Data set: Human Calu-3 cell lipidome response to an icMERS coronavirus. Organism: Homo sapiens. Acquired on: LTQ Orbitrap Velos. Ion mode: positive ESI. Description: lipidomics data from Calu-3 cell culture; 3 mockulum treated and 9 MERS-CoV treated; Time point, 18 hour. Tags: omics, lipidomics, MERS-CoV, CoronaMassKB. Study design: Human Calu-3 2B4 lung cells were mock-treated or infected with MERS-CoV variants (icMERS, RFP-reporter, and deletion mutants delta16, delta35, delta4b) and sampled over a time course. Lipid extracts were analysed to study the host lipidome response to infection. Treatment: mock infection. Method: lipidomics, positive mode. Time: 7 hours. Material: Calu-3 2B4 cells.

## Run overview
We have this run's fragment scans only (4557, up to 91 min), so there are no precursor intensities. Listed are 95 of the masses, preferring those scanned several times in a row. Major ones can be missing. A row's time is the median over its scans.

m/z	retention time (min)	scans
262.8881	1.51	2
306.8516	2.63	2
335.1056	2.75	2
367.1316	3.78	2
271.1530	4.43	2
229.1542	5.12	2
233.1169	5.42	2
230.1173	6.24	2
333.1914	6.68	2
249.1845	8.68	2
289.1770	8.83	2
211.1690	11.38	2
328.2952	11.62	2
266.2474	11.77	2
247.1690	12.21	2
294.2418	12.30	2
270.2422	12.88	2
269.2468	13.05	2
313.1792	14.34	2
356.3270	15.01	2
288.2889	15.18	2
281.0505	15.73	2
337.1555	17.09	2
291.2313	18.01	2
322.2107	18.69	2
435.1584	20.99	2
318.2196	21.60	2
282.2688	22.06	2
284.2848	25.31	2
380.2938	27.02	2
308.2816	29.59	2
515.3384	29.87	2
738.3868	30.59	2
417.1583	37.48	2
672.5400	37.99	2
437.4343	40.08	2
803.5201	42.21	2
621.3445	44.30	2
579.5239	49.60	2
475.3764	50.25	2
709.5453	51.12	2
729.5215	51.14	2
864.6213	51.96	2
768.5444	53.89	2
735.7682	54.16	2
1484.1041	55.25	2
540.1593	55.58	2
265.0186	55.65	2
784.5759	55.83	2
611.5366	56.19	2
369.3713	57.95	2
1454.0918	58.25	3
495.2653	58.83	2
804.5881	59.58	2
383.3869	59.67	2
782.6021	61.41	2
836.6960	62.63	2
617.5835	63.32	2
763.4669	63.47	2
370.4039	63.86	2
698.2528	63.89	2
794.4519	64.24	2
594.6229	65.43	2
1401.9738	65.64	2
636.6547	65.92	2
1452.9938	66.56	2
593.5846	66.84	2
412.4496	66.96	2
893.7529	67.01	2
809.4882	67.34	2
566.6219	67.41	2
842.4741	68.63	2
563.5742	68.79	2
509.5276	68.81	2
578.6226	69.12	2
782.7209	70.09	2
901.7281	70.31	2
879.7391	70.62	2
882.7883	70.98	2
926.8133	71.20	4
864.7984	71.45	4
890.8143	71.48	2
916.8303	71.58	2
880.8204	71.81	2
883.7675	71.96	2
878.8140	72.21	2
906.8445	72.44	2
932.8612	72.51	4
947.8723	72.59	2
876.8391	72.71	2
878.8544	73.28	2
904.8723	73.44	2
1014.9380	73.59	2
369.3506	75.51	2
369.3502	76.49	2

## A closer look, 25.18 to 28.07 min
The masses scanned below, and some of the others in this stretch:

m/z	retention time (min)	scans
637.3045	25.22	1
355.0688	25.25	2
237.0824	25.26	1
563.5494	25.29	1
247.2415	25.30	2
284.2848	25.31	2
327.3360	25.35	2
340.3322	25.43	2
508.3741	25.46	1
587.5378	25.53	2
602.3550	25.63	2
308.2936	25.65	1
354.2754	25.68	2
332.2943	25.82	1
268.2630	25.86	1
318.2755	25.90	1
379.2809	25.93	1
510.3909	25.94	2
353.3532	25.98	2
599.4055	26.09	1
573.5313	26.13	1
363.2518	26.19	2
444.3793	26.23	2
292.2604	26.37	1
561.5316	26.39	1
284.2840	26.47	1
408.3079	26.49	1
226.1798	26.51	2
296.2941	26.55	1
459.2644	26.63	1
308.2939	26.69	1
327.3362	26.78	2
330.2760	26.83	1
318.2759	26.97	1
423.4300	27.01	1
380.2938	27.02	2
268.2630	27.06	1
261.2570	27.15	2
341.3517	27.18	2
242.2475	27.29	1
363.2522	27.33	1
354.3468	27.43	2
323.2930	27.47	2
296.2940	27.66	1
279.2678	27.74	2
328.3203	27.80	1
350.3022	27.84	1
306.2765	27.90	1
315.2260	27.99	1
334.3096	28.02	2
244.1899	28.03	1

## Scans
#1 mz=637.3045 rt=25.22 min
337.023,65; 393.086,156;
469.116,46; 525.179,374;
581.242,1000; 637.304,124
Neutral losses: C4H8 to 581.242. Tentative formulas, best first: C27H50NaO15+, score 0.26. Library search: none.

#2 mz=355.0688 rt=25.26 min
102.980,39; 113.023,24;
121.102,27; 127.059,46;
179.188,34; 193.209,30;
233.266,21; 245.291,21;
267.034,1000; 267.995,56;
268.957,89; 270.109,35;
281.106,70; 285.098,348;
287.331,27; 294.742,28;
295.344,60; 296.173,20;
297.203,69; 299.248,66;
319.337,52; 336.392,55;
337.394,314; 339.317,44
Reads as siloxane background ion. A better scan would help confirm this. Estimated probability 0.93.

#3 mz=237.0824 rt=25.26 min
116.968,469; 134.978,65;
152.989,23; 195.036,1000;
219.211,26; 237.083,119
Reads as inorganic or metal-containing ion. Estimated probability 0.93.

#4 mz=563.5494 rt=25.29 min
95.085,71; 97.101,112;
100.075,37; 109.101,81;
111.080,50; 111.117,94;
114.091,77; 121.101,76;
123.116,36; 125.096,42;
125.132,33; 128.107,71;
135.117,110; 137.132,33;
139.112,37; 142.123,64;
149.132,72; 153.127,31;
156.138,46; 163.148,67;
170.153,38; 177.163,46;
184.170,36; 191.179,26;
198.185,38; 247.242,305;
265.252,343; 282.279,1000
Ion formula C36H71N2O2+; adduct and structure open. Estimated probability 1.00. Class: Fatty Acyls.
Peak formulas, by exact mass: 95.085 C7H11+; 97.101 C7H13+; 109.101 C8H13+; 111.080 C7H11O+; 111.117 C8H15+; 114.091 C6H12NO+; 121.101 C9H13+; 125.096 C8H13O+; 128.107 C7H14NO+; 135.117 C10H15+; 142.123 C8H16NO+; 149.132 C11H17+; 156.138 C9H18NO+; 163.148 C12H19+; 177.163 C13H21+; 247.242 C18H31+; 265.252 C18H33O+; 282.279 C18H36NO+

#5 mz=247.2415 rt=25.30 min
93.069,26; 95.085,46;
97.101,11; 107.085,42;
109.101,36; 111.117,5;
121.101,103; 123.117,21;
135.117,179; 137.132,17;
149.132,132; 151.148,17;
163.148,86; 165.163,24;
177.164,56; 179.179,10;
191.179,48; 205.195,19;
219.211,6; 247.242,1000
Ion formula C18H31+; adduct and structure open. Estimated probability 1.00.
Peak formulas, by exact mass: 93.069 C7H9+ loss of C11H22; 95.085 C7H11+ loss of C11H20; 97.101 C7H13+ loss of C11H18; 107.085 C8H11+ loss of C10H20; 109.101 C8H13+ loss of C10H18; 121.101 C9H13+ loss of C9H18; 123.117 C9H15+ loss of C9H16; 135.117 C10H15+ loss of C8H16; 137.132 C10H17+ loss of C8H14; 149.132 C11H17+ loss of C7H14; 151.148 C11H19+ loss of C7H12; 163.148 C12H19+ loss of C6H12; 165.163 C12H21+ loss of C6H10; 177.164 C13H21+ loss of C5H10; 179.179 C13H23+ loss of C5H8; 191.179 C14H23+ loss of C4H8; 205.195 C15H25+ loss of C3H6; 247.242 C18H31+ (precursor)

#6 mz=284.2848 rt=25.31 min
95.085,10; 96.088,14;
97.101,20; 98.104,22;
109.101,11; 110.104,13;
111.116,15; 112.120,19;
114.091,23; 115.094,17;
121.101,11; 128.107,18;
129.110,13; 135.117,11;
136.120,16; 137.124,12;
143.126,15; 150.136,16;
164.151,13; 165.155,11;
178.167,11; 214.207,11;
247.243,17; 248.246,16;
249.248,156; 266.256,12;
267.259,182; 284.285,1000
Neutral losses: NH3 to 267.259, H2O + NH3 to 249.248. No confident formula. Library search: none.

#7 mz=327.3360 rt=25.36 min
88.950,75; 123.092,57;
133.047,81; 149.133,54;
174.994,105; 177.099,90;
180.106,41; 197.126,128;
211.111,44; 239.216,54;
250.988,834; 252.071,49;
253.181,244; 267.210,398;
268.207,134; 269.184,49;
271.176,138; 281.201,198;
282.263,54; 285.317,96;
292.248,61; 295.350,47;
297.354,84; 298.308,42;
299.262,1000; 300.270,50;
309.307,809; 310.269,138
Ion formula probably C20H43N2O+. A better scan would help confirm this. Much of the strong signal is not assigned to this ion.

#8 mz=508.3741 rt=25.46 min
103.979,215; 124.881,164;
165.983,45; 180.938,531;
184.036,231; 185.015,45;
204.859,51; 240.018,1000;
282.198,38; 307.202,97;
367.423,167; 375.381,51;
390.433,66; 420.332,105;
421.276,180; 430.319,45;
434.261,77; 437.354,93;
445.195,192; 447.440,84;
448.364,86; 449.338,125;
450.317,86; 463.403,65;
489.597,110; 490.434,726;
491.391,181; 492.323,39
Ion formula probably C26H55NO6P+. A better scan would help confirm this.

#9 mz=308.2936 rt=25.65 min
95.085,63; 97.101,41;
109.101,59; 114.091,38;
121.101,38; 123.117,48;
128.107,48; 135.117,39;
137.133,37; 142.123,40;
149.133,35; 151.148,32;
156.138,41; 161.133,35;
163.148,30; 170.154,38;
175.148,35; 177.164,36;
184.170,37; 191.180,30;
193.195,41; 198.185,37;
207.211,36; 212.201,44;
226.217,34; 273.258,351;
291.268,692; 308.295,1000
Ion formula C20H38NO+; adduct and structure open. Estimated probability 0.99.
Peak formulas, by exact mass: 95.085 C7H11+; 97.101 C7H13+; 109.101 C8H13+ loss of C12H25NO; 114.091 C6H12NO+ loss of C14H26; 121.101 C9H13+ loss of C11H25NO; 123.117 C9H15+ loss of C11H23NO; 128.107 C7H14NO+ loss of C13H24; 135.117 C10H15+ loss of C10H23NO; 137.133 C10H17+ loss of C10H21NO; 142.123 C8H16NO+ loss of C12H22; 149.133 C11H17+ loss of C9H21NO; 151.148 C11H19+ loss of C9H19NO; 156.138 C9H18NO+ loss of C11H20; 161.133 C12H17+; 163.148 C12H19+ loss of C8H19NO; 170.154 C10H20NO+ loss of C10H18; 177.164 C13H21+ loss of C7H17NO; 184.170 C11H22NO+ loss of C9H16; 191.180 C14H23+ loss of C6H15NO; 193.195 C14H25+ loss of C6H13NO; 198.185 C12H24NO+ loss of C8H14; 207.211 C15H27+ loss of C5H11NO; 212.201 C13H26NO+ loss of C7H12; 226.217 C14H28NO+ loss of C6H10; 273.258 C20H33+ loss of H2O + NH3; 291.268 C20H35O+ loss of NH3; 308.295 C20H38NO+ (precursor)

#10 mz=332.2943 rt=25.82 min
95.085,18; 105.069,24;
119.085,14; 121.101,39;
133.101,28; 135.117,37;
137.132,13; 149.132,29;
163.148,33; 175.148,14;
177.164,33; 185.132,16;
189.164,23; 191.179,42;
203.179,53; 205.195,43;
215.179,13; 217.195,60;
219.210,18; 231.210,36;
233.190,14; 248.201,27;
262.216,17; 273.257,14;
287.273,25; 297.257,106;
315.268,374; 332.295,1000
Ion formula C22H38NO+; adduct and structure open. Estimated probability 1.00. Class: Fatty Acyls.
Peak formulas, by exact mass: 95.085 C7H11+; 105.069 C8H9+; 121.101 C9H13+; 133.101 C10H13+ loss of C12H25NO; 135.117 C10H15+ loss of C12H23NO; 149.132 C11H17+ loss of C11H21NO; 163.148 C12H19+ loss of C10H19NO; 177.164 C13H21+ loss of C9H17NO; 189.164 C14H21+ loss of C8H17NO; 191.179 C14H23+ loss of C8H15NO; 203.179 C15H23+ loss of C7H15NO; 205.195 C15H25+ loss of C7H13NO; 217.195 C16H25+ loss of C6H13NO; 219.210 C16H27+ loss of C6H11NO; 231.210 C17H27+ loss of C5H11NO; 248.201 C16H26NO+ loss of C6H12; 262.216 C17H28NO+ loss of C5H10; 287.273 C21H35+ loss of CH3NO; 297.257 C22H33+ loss of H2O + NH3; 315.268 C22H35O+ loss of NH3; 332.295 C22H38NO+ (precursor)

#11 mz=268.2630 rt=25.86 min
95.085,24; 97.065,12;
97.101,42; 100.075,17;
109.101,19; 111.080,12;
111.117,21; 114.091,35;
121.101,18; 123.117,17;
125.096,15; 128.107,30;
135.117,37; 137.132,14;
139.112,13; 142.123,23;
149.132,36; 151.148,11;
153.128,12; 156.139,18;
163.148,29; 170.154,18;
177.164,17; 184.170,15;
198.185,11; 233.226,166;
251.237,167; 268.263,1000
Ion formula C17H34NO+; adduct and structure open. Estimated probability 0.97.
Peak formulas, by exact mass: 95.085 C7H11+ loss of C10H23NO; 97.065 C6H9O+ loss of C11H25N; 97.101 C7H13+ loss of C10H21NO; 100.075 C5H10NO+ loss of C12H24; 109.101 C8H13+ loss of C9H21NO; 111.080 C7H11O+ loss of C10H23N; 111.117 C8H15+ loss of C9H19NO; 114.091 C6H12NO+ loss of C11H22; 121.101 C9H13+; 123.117 C9H15+ loss of C8H19NO; 125.096 C8H13O+ loss of C9H21N; 128.107 C7H14NO+ loss of C10H20; 135.117 C10H15+; 137.132 C10H17+ loss of C7H17NO; 139.112 C9H15O+ loss of C8H19N; 142.123 C8H16NO+ loss of C9H18; 151.148 C11H19+ loss of C6H15NO; 153.128 C10H17O+ loss of C7H17N; 156.139 C9H18NO+ loss of C8H16; 170.154 C10H20NO+ loss of C7H14; 184.170 C11H22NO+ loss of C6H12; 198.185 C12H24NO+ loss of C5H10; 233.226 C17H29+ loss of H2O + NH3; 251.237 C17H31O+ loss of NH3; 268.263 C17H34NO+ (precursor)

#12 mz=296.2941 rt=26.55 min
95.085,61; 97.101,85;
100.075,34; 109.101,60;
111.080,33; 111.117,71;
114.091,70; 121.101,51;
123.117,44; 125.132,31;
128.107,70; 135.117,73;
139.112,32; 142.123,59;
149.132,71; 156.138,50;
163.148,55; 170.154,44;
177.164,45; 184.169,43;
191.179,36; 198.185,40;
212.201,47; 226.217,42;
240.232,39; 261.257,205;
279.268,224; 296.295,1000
Ion formula C19H38NO+; adduct and structure open. Estimated probability 1.00.
Peak formulas, by exact mass: 95.085 C7H11+; 97.101 C7H13+ loss of C12H25NO; 100.075 C5H10NO+ loss of C14H28; 109.101 C8H13+ loss of C11H25NO; 111.080 C7H11O+ loss of C12H27N; 111.117 C8H15+ loss of C11H23NO; 114.091 C6H12NO+ loss of C13H26; 121.101 C9H13+; 123.117 C9H15+ loss of C10H23NO; 125.132 C9H17+ loss of C10H21NO; 128.107 C7H14NO+ loss of C12H24; 135.117 C10H15+; 139.112 C9H15O+ loss of C10H23N; 142.123 C8H16NO+ loss of C11H22; 149.132 C11H17+; 156.138 C9H18NO+ loss of C10H20; 170.154 C10H20NO+ loss of C9H18; 184.169 C11H22NO+ loss of C8H16; 198.185 C12H24NO+ loss of C7H14; 212.201 C13H26NO+ loss of C6H12; 226.217 C14H28NO+ loss of C5H10; 240.232 C15H30NO+ loss of C4H8; 261.257 C19H33+ loss of H2O + NH3; 279.268 C19H35O+ loss of NH3; 296.295 C19H38NO+ (precursor)

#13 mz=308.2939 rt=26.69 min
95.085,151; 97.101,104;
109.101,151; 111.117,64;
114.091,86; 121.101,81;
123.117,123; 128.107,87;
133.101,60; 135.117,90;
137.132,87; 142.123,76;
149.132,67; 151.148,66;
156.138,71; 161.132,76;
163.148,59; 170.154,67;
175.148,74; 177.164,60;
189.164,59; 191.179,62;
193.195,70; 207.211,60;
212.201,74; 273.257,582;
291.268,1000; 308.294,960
Ion formula C20H38NO+; adduct and structure open. Estimated probability 0.99.
Peak formulas, by exact mass: 95.085 C7H11+; 97.101 C7H13+; 109.101 C8H13+ loss of C12H25NO; 111.117 C8H15+ loss of C12H23NO; 114.091 C6H12NO+ loss of C14H26; 121.101 C9H13+ loss of C11H25NO; 123.117 C9H15+ loss of C11H23NO; 128.107 C7H14NO+ loss of C13H24; 133.101 C10H13+; 135.117 C10H15+ loss of C10H23NO; 137.132 C10H17+ loss of C10H21NO; 142.123 C8H16NO+ loss of C12H22; 149.132 C11H17+ loss of C9H21NO; 151.148 C11H19+ loss of C9H19NO; 156.138 C9H18NO+ loss of C11H20; 161.132 C12H17+; 163.148 C12H19+ loss of C8H19NO; 170.154 C10H20NO+ loss of C10H18; 177.164 C13H21+ loss of C7H17NO; 191.179 C14H23+ loss of C6H15NO; 193.195 C14H25+ loss of C6H13NO; 207.211 C15H27+ loss of C5H11NO; 212.201 C13H26NO+ loss of C7H12; 273.257 C20H33+ loss of H2O + NH3; 291.268 C20H35O+ loss of NH3; 308.294 C20H38NO+ (precursor)

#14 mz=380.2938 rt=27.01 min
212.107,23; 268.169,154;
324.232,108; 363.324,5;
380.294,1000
Likely formula C26H37NO ([M+H]+, ion C26H38NO+). Estimated probability 0.92.
Peak formulas, by exact mass: 212.107 C14H14NO+ loss of C12H24; 268.169 C18H22NO+ loss of C8H16; 324.232 C22H30NO+ loss of C4H8; 380.294 C26H38NO+ (precursor)
Candidates for C26H37NO [M+H]+, with the chance of each: 2-phenyl-N-(2,4,6-tritert-butylphenyl)acetamide, CC(C)(C)c1cc(C(C)(C)C)c(NC(=O)Cc2ccccc2)c(C(C)(C)C)c1: 22%; Cc1ccc(C(=O)Nc2c(C(C)(C)C)cc(C(C)(C)C)cc2C(C)(C)C)cc1 (in silico): 4%; none of these: 74%

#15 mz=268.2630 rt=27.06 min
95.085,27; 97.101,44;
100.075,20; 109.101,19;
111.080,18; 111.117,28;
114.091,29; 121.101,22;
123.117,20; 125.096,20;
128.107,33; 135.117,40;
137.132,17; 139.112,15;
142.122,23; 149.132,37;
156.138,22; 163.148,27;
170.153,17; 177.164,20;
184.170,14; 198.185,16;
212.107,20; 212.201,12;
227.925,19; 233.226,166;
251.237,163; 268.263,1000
Ion formula C17H34NO+; adduct and structure open. Estimated probability 0.97.
Peak formulas, by exact mass: 95.085 C7H11+ loss of C10H23NO; 97.101 C7H13+ loss of C10H21NO; 100.075 C5H10NO+ loss of C12H24; 109.101 C8H13+ loss of C9H21NO; 111.080 C7H11O+ loss of C10H23N; 111.117 C8H15+ loss of C9H19NO; 114.091 C6H12NO+ loss of C11H22; 121.101 C9H13+; 123.117 C9H15+ loss of C8H19NO; 125.096 C8H13O+ loss of C9H21N; 128.107 C7H14NO+ loss of C10H20; 135.117 C10H15+; 137.132 C10H17+ loss of C7H17NO; 139.112 C9H15O+ loss of C8H19N; 142.122 C8H16NO+ loss of C9H18; 156.138 C9H18NO+ loss of C8H16; 170.153 C10H20NO+ loss of C7H14; 184.170 C11H22NO+ loss of C6H12; 198.185 C12H24NO+ loss of C5H10; 212.201 C13H26NO+ loss of C4H8; 233.226 C17H29+ loss of H2O + NH3; 251.237 C17H31O+ loss of NH3; 268.263 C17H34NO+ (precursor)

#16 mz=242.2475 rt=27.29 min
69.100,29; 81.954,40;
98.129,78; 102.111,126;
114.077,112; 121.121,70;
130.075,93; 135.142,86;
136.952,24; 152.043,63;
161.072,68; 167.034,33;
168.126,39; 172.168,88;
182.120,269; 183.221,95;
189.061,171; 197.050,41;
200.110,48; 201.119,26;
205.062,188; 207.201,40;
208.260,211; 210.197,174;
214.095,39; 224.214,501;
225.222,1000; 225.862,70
Ion formula C15H32NO+; adduct and structure open. Estimated probability 0.95.
Peak formulas, by exact mass: 225.222 C15H29O+ loss of NH3

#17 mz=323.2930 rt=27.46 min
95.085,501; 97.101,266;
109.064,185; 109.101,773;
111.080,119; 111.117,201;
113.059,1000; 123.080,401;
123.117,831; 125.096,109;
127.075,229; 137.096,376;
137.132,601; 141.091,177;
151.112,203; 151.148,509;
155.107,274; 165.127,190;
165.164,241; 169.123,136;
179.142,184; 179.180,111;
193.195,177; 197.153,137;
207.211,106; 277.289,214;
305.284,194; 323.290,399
Ion formula C21H39O2+; adduct and structure open. Estimated probability 1.00.
Peak formulas, by exact mass: 95.085 C7H11+; 97.101 C7H13+; 109.064 C7H9O+; 109.101 C8H13+; 111.080 C7H11O+; 111.117 C8H15+; 113.059 C6H9O2+; 123.080 C8H11O+; 123.117 C9H15+; 125.096 C8H13O+ loss of C13H26O; 127.075 C7H11O2+ loss of C14H28; 137.096 C9H13O+ loss of C12H26O; 137.132 C10H17+ loss of C11H22O2; 141.091 C8H13O2+ loss of C13H26; 151.112 C10H15O+ loss of C11H24O; 151.148 C11H19+ loss of C10H20O2; 155.107 C9H15O2+ loss of C12H24; 165.127 C11H17O+ loss of C10H22O; 165.164 C12H21+ loss of C9H18O2; 169.123 C10H17O2+ loss of C11H22; 179.142 C12H19O+ loss of C9H20O; 179.180 C13H23+ loss of C8H16O2; 193.195 C14H25+ loss of C7H14O2; 197.153 C12H21O2+ loss of C9H18; 207.211 C15H27+ loss of C6H12O2; 277.289 C20H37+ loss of CH2O2; 305.284 C21H37O+ loss of H2O

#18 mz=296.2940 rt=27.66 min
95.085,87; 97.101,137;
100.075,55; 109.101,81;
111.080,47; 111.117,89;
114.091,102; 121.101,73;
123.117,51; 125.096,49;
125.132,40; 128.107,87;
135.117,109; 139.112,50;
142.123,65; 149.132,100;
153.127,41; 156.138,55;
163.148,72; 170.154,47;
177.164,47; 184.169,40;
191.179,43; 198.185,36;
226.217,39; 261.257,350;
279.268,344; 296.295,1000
Ion formula C19H38NO+; adduct and structure open. Estimated probability 1.00.
Peak formulas, by exact mass: 95.085 C7H11+; 97.101 C7H13+ loss of C12H25NO; 100.075 C5H10NO+ loss of C14H28; 109.101 C8H13+ loss of C11H25NO; 111.080 C7H11O+ loss of C12H27N; 111.117 C8H15+ loss of C11H23NO; 114.091 C6H12NO+ loss of C13H26; 121.101 C9H13+; 123.117 C9H15+ loss of C10H23NO; 125.096 C8H13O+ loss of C11H25N; 125.132 C9H17+ loss of C10H21NO; 128.107 C7H14NO+ loss of C12H24; 135.117 C10H15+; 139.112 C9H15O+ loss of C10H23N; 142.123 C8H16NO+ loss of C11H22; 149.132 C11H17+; 153.127 C10H17O+ loss of C9H21N; 156.138 C9H18NO+ loss of C10H20; 170.154 C10H20NO+ loss of C9H18; 184.169 C11H22NO+ loss of C8H16; 198.185 C12H24NO+ loss of C7H14; 226.217 C14H28NO+ loss of C5H10; 261.257 C19H33+ loss of H2O + NH3; 279.268 C19H35O+ loss of NH3; 296.295 C19H38NO+ (precursor)

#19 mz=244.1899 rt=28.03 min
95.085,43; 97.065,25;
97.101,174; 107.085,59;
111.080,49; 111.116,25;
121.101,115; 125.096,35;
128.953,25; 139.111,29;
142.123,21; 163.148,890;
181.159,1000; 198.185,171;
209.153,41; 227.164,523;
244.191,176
Ion formula C13H26NO3+; adduct and structure open. Estimated probability 1.00.
Peak formulas, by exact mass: 95.085 C7H11+ loss of C6H15NO3; 97.101 C7H13+ loss of C6H13NO3; 107.085 C8H11+; 111.080 C7H11O+ loss of C6H15NO2; 121.101 C9H13+; 163.148 C12H19+; 181.159 C12H21O+ loss of CH5NO2; 198.185 C12H24NO+ loss of CH2O2; 209.153 C13H21O2+ loss of H2O + NH3; 227.164 C13H23O3+ loss of NH3; 244.191 C13H26NO3+ (precursor)

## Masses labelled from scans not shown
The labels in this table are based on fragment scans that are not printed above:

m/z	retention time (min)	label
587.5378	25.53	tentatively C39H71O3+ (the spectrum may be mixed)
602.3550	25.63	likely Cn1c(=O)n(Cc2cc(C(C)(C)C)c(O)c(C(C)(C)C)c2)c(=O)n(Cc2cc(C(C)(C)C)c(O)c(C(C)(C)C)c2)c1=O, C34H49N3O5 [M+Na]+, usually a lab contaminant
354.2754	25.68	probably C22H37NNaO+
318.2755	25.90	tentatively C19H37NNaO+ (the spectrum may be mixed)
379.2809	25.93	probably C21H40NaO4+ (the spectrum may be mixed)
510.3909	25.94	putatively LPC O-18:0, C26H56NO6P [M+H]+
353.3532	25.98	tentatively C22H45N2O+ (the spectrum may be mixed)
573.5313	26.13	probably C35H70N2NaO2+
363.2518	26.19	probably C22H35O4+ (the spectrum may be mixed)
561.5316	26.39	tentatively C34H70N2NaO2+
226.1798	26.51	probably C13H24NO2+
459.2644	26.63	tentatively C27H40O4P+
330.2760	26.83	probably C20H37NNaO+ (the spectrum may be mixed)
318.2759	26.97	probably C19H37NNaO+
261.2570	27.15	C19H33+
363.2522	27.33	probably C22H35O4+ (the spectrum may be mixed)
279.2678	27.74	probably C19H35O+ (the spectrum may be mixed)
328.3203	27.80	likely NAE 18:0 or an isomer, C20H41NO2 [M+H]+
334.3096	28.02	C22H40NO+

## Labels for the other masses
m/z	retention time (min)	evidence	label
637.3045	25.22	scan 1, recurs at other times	unlabelled (perhaps background, or a peak's tail)
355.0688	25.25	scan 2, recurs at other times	probably a siloxane background ion (perhaps background, or a peak's tail)
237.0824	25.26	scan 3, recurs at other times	probably an inorganic or metal-containing ion (perhaps background, or a peak's tail)
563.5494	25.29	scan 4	C36H71N2O2+
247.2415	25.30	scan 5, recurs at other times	C18H31+ (perhaps background, or a peak's tail)
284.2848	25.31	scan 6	unlabelled
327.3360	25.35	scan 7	tentatively C20H43N2O+ (the spectrum may be mixed)
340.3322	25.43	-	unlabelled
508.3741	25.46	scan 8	tentatively C26H55NO6P+
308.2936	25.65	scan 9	C20H38NO+
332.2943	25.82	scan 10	C22H38NO+
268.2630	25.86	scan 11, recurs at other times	C17H34NO+ (perhaps background, or a peak's tail)
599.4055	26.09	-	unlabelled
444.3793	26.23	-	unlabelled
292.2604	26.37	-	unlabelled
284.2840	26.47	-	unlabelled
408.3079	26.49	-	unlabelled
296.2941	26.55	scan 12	C19H38NO+
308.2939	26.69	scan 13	C20H38NO+
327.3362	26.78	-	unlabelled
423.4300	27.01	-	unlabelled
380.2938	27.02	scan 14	probably C26H37NO [M+H]+
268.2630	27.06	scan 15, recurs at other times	C17H34NO+ (perhaps background, or a peak's tail)
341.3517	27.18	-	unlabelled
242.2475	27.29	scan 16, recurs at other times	C15H32NO+ (perhaps background, or a peak's tail)
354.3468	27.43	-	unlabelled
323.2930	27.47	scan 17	C21H39O2+
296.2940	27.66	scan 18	C19H38NO+
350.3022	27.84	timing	probably [M+Na]+ of the molecule that gives 328.3203 (likely NAE 18:0 or an isomer)
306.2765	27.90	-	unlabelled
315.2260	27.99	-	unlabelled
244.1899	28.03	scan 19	C13H26NO3+

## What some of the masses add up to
- At 27.80 min, 2 masses probably come from one molecule, likely NAE 18:0 or an isomer (C20H41NO2): 328.3203 [M+H]+ and 350.3022 [M+Na]+.